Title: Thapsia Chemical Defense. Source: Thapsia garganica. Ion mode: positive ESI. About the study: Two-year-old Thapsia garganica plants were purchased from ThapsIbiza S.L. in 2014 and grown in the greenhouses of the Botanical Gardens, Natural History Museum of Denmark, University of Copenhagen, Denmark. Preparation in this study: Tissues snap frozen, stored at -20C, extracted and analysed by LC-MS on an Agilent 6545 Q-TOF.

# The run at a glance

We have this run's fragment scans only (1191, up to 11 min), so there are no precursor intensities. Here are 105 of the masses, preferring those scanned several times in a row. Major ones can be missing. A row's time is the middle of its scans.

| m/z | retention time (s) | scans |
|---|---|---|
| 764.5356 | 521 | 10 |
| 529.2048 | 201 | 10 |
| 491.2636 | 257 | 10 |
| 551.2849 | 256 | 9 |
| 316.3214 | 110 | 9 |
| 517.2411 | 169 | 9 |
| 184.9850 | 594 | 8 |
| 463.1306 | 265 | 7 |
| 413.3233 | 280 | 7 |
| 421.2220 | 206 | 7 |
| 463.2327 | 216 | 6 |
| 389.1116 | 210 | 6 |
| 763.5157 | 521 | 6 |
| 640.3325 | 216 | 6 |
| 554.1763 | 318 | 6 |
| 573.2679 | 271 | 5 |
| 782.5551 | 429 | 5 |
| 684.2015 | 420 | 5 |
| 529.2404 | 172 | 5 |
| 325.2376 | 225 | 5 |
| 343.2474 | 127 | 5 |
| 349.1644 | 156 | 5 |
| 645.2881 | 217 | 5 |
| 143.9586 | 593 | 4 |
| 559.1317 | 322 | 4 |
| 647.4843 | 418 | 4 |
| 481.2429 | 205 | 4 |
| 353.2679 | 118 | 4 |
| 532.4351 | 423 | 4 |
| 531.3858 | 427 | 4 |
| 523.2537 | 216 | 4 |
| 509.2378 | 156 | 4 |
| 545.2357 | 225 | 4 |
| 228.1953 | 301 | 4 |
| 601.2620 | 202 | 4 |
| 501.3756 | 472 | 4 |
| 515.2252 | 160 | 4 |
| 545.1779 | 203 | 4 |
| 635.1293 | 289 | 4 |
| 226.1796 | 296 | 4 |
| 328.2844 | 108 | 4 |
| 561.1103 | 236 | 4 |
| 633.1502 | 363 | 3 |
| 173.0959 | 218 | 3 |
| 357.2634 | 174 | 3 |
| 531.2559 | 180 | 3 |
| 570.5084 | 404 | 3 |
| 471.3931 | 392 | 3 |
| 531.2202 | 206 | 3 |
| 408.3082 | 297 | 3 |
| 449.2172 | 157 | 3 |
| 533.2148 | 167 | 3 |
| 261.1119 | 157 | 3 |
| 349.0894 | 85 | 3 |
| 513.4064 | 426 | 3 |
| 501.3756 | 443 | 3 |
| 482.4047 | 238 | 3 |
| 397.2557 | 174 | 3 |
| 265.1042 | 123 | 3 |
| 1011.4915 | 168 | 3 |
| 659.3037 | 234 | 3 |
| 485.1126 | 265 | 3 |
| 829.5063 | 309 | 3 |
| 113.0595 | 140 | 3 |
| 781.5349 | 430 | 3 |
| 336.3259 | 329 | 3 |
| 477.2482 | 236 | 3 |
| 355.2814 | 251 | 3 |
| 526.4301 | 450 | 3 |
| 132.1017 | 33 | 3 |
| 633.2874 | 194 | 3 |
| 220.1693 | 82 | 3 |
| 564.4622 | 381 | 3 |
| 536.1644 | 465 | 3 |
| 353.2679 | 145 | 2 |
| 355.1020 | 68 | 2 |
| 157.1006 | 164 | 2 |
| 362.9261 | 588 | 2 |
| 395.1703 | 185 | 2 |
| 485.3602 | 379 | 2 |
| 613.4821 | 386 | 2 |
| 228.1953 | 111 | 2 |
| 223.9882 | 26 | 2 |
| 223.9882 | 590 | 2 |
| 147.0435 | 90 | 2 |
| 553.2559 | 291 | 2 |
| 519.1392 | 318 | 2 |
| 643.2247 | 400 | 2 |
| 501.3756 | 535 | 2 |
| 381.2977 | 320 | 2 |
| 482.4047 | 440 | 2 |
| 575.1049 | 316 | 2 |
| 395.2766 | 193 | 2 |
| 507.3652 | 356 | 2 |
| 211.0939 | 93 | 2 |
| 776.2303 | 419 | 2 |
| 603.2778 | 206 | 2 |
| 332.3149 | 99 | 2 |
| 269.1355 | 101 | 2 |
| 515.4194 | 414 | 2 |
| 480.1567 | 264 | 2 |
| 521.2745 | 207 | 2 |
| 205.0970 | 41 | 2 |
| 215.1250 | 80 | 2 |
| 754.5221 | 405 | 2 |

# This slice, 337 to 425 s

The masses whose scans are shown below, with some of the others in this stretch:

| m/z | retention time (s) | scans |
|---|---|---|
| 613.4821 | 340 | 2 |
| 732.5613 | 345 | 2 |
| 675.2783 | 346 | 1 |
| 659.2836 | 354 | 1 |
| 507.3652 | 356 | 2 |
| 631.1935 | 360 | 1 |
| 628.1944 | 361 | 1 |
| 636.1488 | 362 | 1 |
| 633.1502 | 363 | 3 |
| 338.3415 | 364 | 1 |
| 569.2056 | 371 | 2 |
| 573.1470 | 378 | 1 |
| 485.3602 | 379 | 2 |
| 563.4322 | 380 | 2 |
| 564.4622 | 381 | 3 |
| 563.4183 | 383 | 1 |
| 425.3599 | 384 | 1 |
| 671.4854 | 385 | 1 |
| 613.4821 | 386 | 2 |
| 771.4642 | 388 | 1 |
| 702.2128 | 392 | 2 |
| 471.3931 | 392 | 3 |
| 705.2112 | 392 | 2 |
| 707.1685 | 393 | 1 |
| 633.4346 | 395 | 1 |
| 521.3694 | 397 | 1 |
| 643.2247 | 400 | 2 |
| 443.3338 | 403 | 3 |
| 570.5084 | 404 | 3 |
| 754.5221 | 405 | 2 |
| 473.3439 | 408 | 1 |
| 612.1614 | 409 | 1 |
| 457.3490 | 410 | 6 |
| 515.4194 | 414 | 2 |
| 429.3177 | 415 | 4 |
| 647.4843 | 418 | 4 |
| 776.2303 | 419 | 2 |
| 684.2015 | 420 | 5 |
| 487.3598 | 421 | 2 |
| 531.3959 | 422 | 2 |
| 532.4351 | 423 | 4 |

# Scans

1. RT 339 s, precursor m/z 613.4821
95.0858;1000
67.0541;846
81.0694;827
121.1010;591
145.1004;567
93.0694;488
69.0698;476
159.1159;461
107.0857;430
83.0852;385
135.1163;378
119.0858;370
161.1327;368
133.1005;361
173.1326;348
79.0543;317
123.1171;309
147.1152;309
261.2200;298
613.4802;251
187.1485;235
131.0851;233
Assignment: Ion formula C39H65O5+; adduct and structure open. Confidence 1.00. Class: Glycerolipids.
Peak assignments:
67.0541 C5H7+
69.0698 C5H9+
79.0543 C6H7+
81.0694 C6H9+
83.0852 C6H11+
93.0694 C7H9+
95.0858 C7H11+
107.0857 C8H11+
119.0858 C9H11+
121.1010 C9H13+
123.1171 C9H15+
131.0851 C10H11+
133.1005 C10H13+
135.1163 C10H15+
145.1004 C11H13+
147.1152 C11H15+
159.1159 C12H15+
161.1327 C12H17+
173.1326 C13H17+
187.1485 C14H19+
261.2200 C18H29O+
613.4802 precursor

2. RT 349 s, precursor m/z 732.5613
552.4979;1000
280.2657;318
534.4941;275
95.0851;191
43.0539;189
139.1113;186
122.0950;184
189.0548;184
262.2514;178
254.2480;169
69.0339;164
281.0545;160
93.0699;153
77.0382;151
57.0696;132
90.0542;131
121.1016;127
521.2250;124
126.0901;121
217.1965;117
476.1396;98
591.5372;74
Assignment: Likely the lipid HexCer 34:1;O4 (C40H77NO10, [M+H]+). Confidence 0.75.
Peak assignments:
43.0539 C3H7+
57.0696 C4H9+
69.0339 C4H5O+
77.0382 C6H5+
90.0542 C3H8NO2+
93.0699 C7H9+
95.0851 C7H11+
121.1016 C9H13+
122.0950 C8H12N+
126.0901 C7H12NO+
139.1113 C9H15O+
189.0548 C11H9O3+
254.2480 C16H32NO+
262.2514 C18H32N+
552.4979 C34H66NO4+
591.5372 C38H71O4+

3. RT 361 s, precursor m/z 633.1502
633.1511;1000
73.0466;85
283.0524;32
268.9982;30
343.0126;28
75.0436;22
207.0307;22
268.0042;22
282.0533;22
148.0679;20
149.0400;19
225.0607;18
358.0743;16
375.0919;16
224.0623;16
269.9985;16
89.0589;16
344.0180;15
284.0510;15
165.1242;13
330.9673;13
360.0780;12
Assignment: Small ions: 89.0589 C4H9O2+, 75.0436 C3H7O2+.

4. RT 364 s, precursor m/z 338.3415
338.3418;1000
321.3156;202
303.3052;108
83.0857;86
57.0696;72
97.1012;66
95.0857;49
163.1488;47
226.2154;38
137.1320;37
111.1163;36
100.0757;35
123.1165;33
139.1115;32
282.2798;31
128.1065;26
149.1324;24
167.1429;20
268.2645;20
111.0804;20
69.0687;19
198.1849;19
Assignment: Lipid FA 22:1 amide (C22H43NO, [M+H]+), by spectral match. (fatty acid amide).
Peak assignments:
57.0696 C4H9+
69.0687 C5H9+
83.0857 C6H11+
95.0857 C7H11+
97.1012 C7H13+
100.0757 C5H10NO+
111.0804 C7H11O+
111.1163 C8H15+
123.1165 C9H15+
128.1065 C7H14NO+
137.1320 C10H17+
139.1115 C9H15O+
149.1324 C11H17+
163.1488 C12H19+
167.1429 C11H19O+
198.1849 C12H24NO+
226.2154 C14H28NO+
268.2645 C17H34NO+
303.3052 C22H39+
321.3156 C22H41O+
338.3418 precursor

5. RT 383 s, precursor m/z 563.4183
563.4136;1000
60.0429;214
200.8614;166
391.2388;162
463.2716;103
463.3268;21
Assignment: Ion formula probably C34H56N2NaO3+. This ion alone may not settle the call.

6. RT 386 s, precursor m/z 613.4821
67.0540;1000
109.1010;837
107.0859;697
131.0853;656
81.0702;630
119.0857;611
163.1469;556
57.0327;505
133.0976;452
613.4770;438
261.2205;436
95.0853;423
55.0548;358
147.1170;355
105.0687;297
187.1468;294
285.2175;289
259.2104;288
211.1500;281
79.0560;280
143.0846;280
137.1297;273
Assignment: Likely formula C39H64O5 ([M+H]+, ion C39H65O5+). Confidence 0.93. Class: Glycerolipids.
Peak assignments:
55.0548 C4H7+
57.0327 C3H5O+
67.0540 C5H7+
81.0702 C6H9+
95.0853 C7H11+
105.0687 C8H9+
107.0859 C8H11+
109.1010 C8H13+
119.0857 C9H11+
131.0853 C10H11+
143.0846 C11H11+
147.1170 C11H15+
163.1469 C12H19+
187.1468 C14H19+
261.2205 C18H29O+
613.4770 precursor

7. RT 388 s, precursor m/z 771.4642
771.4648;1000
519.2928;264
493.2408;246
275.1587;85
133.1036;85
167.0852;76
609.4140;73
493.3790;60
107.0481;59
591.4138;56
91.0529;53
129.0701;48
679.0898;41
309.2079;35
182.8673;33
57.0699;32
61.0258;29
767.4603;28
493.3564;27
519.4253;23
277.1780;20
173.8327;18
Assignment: Mass differences fit C6H10O5 to 609.4140. Small ions: 129.0701 C10H9+, 57.0699 C4H9+.

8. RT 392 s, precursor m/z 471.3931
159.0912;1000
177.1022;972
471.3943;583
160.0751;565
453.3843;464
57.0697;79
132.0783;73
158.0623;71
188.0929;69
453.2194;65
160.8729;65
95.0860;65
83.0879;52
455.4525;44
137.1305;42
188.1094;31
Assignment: [M+H]+ of C30H50N2O2. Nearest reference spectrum N-arachinoyl-5-hydroxytryptamide, CCCCCCCCCCCCCCCCCCCC(=O)NCCc1c[nH]c2ccc(O)cc12; the fit is partial, so an isomer is as likely. Chain isomers are possible.
Peak assignments:
57.0697 C4H9+
95.0860 C7H11+
159.0912 C10H11N2+
160.0751 C10H10NO+
177.1022 C10H13N2O+
453.3843 C30H49N2O+

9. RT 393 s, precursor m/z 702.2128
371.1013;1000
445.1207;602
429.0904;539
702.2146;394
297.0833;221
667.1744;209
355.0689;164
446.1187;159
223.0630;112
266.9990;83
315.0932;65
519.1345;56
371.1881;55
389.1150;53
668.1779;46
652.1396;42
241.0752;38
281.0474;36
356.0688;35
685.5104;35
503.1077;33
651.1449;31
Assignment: Reads as siloxane background ion. This scan alone may not settle the call. Confidence 0.93.

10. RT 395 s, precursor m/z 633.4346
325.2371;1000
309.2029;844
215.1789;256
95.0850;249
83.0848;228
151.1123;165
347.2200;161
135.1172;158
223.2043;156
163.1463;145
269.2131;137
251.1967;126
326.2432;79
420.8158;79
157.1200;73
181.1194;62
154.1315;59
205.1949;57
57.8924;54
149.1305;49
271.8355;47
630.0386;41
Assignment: Ion formula probably C35H62NaO8+. This ion alone may not settle the call. Confidence 0.59.
Peak assignments:
83.0848 C6H11+
95.0850 C7H11+
135.1172 C10H15+
151.1123 C10H15O+
181.1194 C9H18NaO2+
205.1949 C15H25+
215.1789 C16H23+
251.1967 C14H28NaO2+
325.2371 C19H33O4+

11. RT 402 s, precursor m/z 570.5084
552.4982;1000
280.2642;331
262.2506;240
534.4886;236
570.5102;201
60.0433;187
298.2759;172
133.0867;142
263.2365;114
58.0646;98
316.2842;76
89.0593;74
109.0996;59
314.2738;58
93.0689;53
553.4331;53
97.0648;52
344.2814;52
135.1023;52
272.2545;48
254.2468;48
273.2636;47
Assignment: A weak lead: Cer 34:1;O4, C34H67NO5, [M+H]+. Confidence 0.63.
Peak assignments:
58.0646 C3H8N+
60.0433 C2H6NO+
93.0689 C7H9+
97.0648 C6H9O+
135.1023 C6H15O3+
254.2468 C16H32NO+
262.2506 C18H32N+
263.2365 C18H31O+
280.2642 C18H34NO+
316.2842 C18H38NO3+
534.4886 C34H64NO3+
552.4982 C34H66NO4+
570.5102 precursor

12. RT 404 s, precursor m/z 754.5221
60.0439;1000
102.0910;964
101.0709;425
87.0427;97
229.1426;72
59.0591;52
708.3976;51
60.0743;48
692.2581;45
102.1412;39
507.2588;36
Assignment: Small ions: 101.0709 C4H9N2O+, 87.0427 C4H7O2+, 60.0439 C2H6NO+, 59.0591 C2H7N2+.

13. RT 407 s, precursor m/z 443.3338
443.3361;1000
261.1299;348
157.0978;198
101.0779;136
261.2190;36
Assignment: Ion formula C23H48NaO6+; adduct and structure open. This scan alone may not settle the call. Confidence 0.92.
Ranked candidates for C23H48O6 [M+Na]+:
2-[2-[2-[2-(2-tridecoxyethoxy)ethoxy]ethoxy]ethoxy]ethanol, CCCCCCCCCCCCCOCCOCCOCCOCCOCCO, p=0.12
CCCCCCCCC(CCCC)OCCOCCOCCOCCOCCO, p=0.07
CCCCCCCC(CCCCC)OCCOCCOCCOCCOCCO, p=0.05
CC(C)CCCCCCCCCCOCCOCCOCCOCCOCCO, p=0.04
CCCCCCCCCC(CCC)OCCOCCOCCOCCOCCO, p=0.03
other, p=0.69
Peak assignments:
261.1299 C10H22NaO6+
443.3361 precursor

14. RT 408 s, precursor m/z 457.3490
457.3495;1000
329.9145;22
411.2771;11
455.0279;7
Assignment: Ion formula probably C24H50NaO6+. This scan alone may not settle the call.

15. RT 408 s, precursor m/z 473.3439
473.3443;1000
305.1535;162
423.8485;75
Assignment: Ion formula probably C24H50NaO7+. This scan alone may not settle the call.

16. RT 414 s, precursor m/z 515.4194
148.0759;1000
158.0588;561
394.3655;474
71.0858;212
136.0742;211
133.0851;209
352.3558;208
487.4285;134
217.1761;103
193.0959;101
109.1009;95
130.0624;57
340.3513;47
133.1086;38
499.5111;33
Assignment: Likely formula C32H54N2O3 ([M+H]+, ion C32H55N2O3+). Confidence 0.94.
Peak assignments:
71.0858 C5H11+
109.1009 C8H13+
136.0742 C8H10NO+
148.0759 C9H10NO+
158.0588 C10H8NO+
193.0959 C10H13N2O2+
352.3558 C23H46NO+
394.3655 C25H48NO2+

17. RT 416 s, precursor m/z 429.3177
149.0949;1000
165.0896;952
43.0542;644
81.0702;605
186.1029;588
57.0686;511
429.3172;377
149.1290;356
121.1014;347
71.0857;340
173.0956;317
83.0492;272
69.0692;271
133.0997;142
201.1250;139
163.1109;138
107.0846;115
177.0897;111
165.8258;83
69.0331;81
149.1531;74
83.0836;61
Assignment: Ion formula probably C22H46NaO6+. This scan alone may not settle the call. Confidence 0.62.
Peak assignments:
43.0542 C3H7+
57.0686 C4H9+
69.0331 C4H5O+
69.0692 C5H9+
71.0857 C5H11+
81.0702 C6H9+
83.0492 C5H7O+
107.0846 C8H11+
121.1014 C9H13+
133.0997 C10H13+
149.0949 C10H13O+
163.1109 C11H15O+
165.0896 C10H13O2+
429.3172 precursor

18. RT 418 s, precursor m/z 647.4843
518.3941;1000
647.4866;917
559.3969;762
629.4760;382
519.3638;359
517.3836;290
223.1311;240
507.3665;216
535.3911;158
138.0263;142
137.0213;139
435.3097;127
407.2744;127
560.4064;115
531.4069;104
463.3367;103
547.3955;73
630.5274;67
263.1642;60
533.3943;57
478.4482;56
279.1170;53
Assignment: Ion formula probably C37H68NaO7+. This ion alone may not settle the call. Confidence 0.59.
Peak assignments:
137.0213 C5H6NaO3+
263.1642 C16H23O3+
407.2744 C22H40NaO5+
463.3367 C26H48NaO5+
517.3836 C30H54NaO5+
519.3638 C29H52NaO6+
547.3955 C31H56NaO6+
559.3969 C32H56NaO6+
560.4064 C32H57NaO6+•
629.4760 C37H66NaO6+
647.4866 precursor

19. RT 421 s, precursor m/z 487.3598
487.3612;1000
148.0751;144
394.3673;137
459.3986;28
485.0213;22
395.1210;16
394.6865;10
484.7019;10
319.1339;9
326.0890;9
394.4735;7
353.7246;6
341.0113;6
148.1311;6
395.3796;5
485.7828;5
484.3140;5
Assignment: Ion formula probably C25H52NaO7+. This scan alone may not settle the call.

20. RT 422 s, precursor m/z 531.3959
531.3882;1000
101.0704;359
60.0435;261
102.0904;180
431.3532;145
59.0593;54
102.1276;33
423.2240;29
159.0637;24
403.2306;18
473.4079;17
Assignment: Small ions: 102.1276 C6H16N+, 101.0704 C4H9N2O+, 60.0435 C2H6NO+, 59.0593 C2H7N2+. Tentative formulas, best first: C35H51N2O2+, score 0.11.

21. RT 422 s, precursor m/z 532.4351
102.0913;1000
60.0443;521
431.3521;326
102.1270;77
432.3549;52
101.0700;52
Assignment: Tentative formulas, best first: C33H58NO4+, score 0.86. Assuming C33H58NO4+: fragments: 431.3521 C28H47O3+, 102.1270 C6H16N+, 102.0913 C5H12NO+, 60.0443 C2H6NO+.

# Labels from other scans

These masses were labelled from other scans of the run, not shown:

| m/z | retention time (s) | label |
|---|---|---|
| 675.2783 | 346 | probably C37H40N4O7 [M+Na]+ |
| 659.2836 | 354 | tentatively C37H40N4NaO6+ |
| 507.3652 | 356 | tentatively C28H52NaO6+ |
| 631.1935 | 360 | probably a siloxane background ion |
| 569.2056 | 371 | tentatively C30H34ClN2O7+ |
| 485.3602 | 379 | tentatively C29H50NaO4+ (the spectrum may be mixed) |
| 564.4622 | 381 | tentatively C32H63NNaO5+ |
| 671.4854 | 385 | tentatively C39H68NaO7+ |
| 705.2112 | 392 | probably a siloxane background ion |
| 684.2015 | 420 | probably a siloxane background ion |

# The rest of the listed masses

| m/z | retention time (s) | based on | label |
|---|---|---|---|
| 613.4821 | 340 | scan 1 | C39H65O5+ |
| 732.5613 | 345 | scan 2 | likely HexCer 34:1;O4, C40H77NO10 [M+H]+ |
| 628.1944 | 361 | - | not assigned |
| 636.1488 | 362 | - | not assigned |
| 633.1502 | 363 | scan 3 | not assigned |
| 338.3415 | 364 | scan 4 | putatively FA 22:1 amide, C22H43NO [M+H]+, usually a lab contaminant |
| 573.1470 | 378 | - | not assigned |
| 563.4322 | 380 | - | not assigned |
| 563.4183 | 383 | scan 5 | tentatively C34H56N2NaO3+ |
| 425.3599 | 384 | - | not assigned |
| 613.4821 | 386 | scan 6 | probably C39H64O5 [M+H]+ |
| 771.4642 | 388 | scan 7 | not assigned |
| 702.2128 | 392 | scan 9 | probably a siloxane background ion |
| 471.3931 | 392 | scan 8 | tentatively N-arachinoyl-5-hydroxytryptamide or an isomer, C30H50N2O2 [M+H]+ |
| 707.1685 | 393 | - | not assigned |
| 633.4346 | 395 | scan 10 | tentatively C35H62NaO8+ |
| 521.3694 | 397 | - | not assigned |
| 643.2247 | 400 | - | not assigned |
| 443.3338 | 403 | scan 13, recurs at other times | probably C23H48NaO6+ (perhaps background, or a peak's tail) |
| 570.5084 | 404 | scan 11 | tentatively Cer 34:1;O4, C34H67NO5 [M+H]+ |
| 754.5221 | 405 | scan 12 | not assigned |
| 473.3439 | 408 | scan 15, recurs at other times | tentatively C24H50NaO7+ (perhaps background, or a peak's tail) |
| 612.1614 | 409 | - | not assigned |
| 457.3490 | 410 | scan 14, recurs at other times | tentatively C24H50NaO6+ (perhaps background, or a peak's tail) |
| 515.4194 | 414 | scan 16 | probably C32H54N2O3 [M+H]+ |
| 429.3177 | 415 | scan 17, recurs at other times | tentatively C22H46NaO6+ (perhaps background, or a peak's tail) |
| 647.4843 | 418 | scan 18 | tentatively C37H68NaO7+ |
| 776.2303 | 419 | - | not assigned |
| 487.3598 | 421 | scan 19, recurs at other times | tentatively C25H52NaO7+ (perhaps background, or a peak's tail) |
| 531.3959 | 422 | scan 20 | not assigned |
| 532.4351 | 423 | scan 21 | not assigned |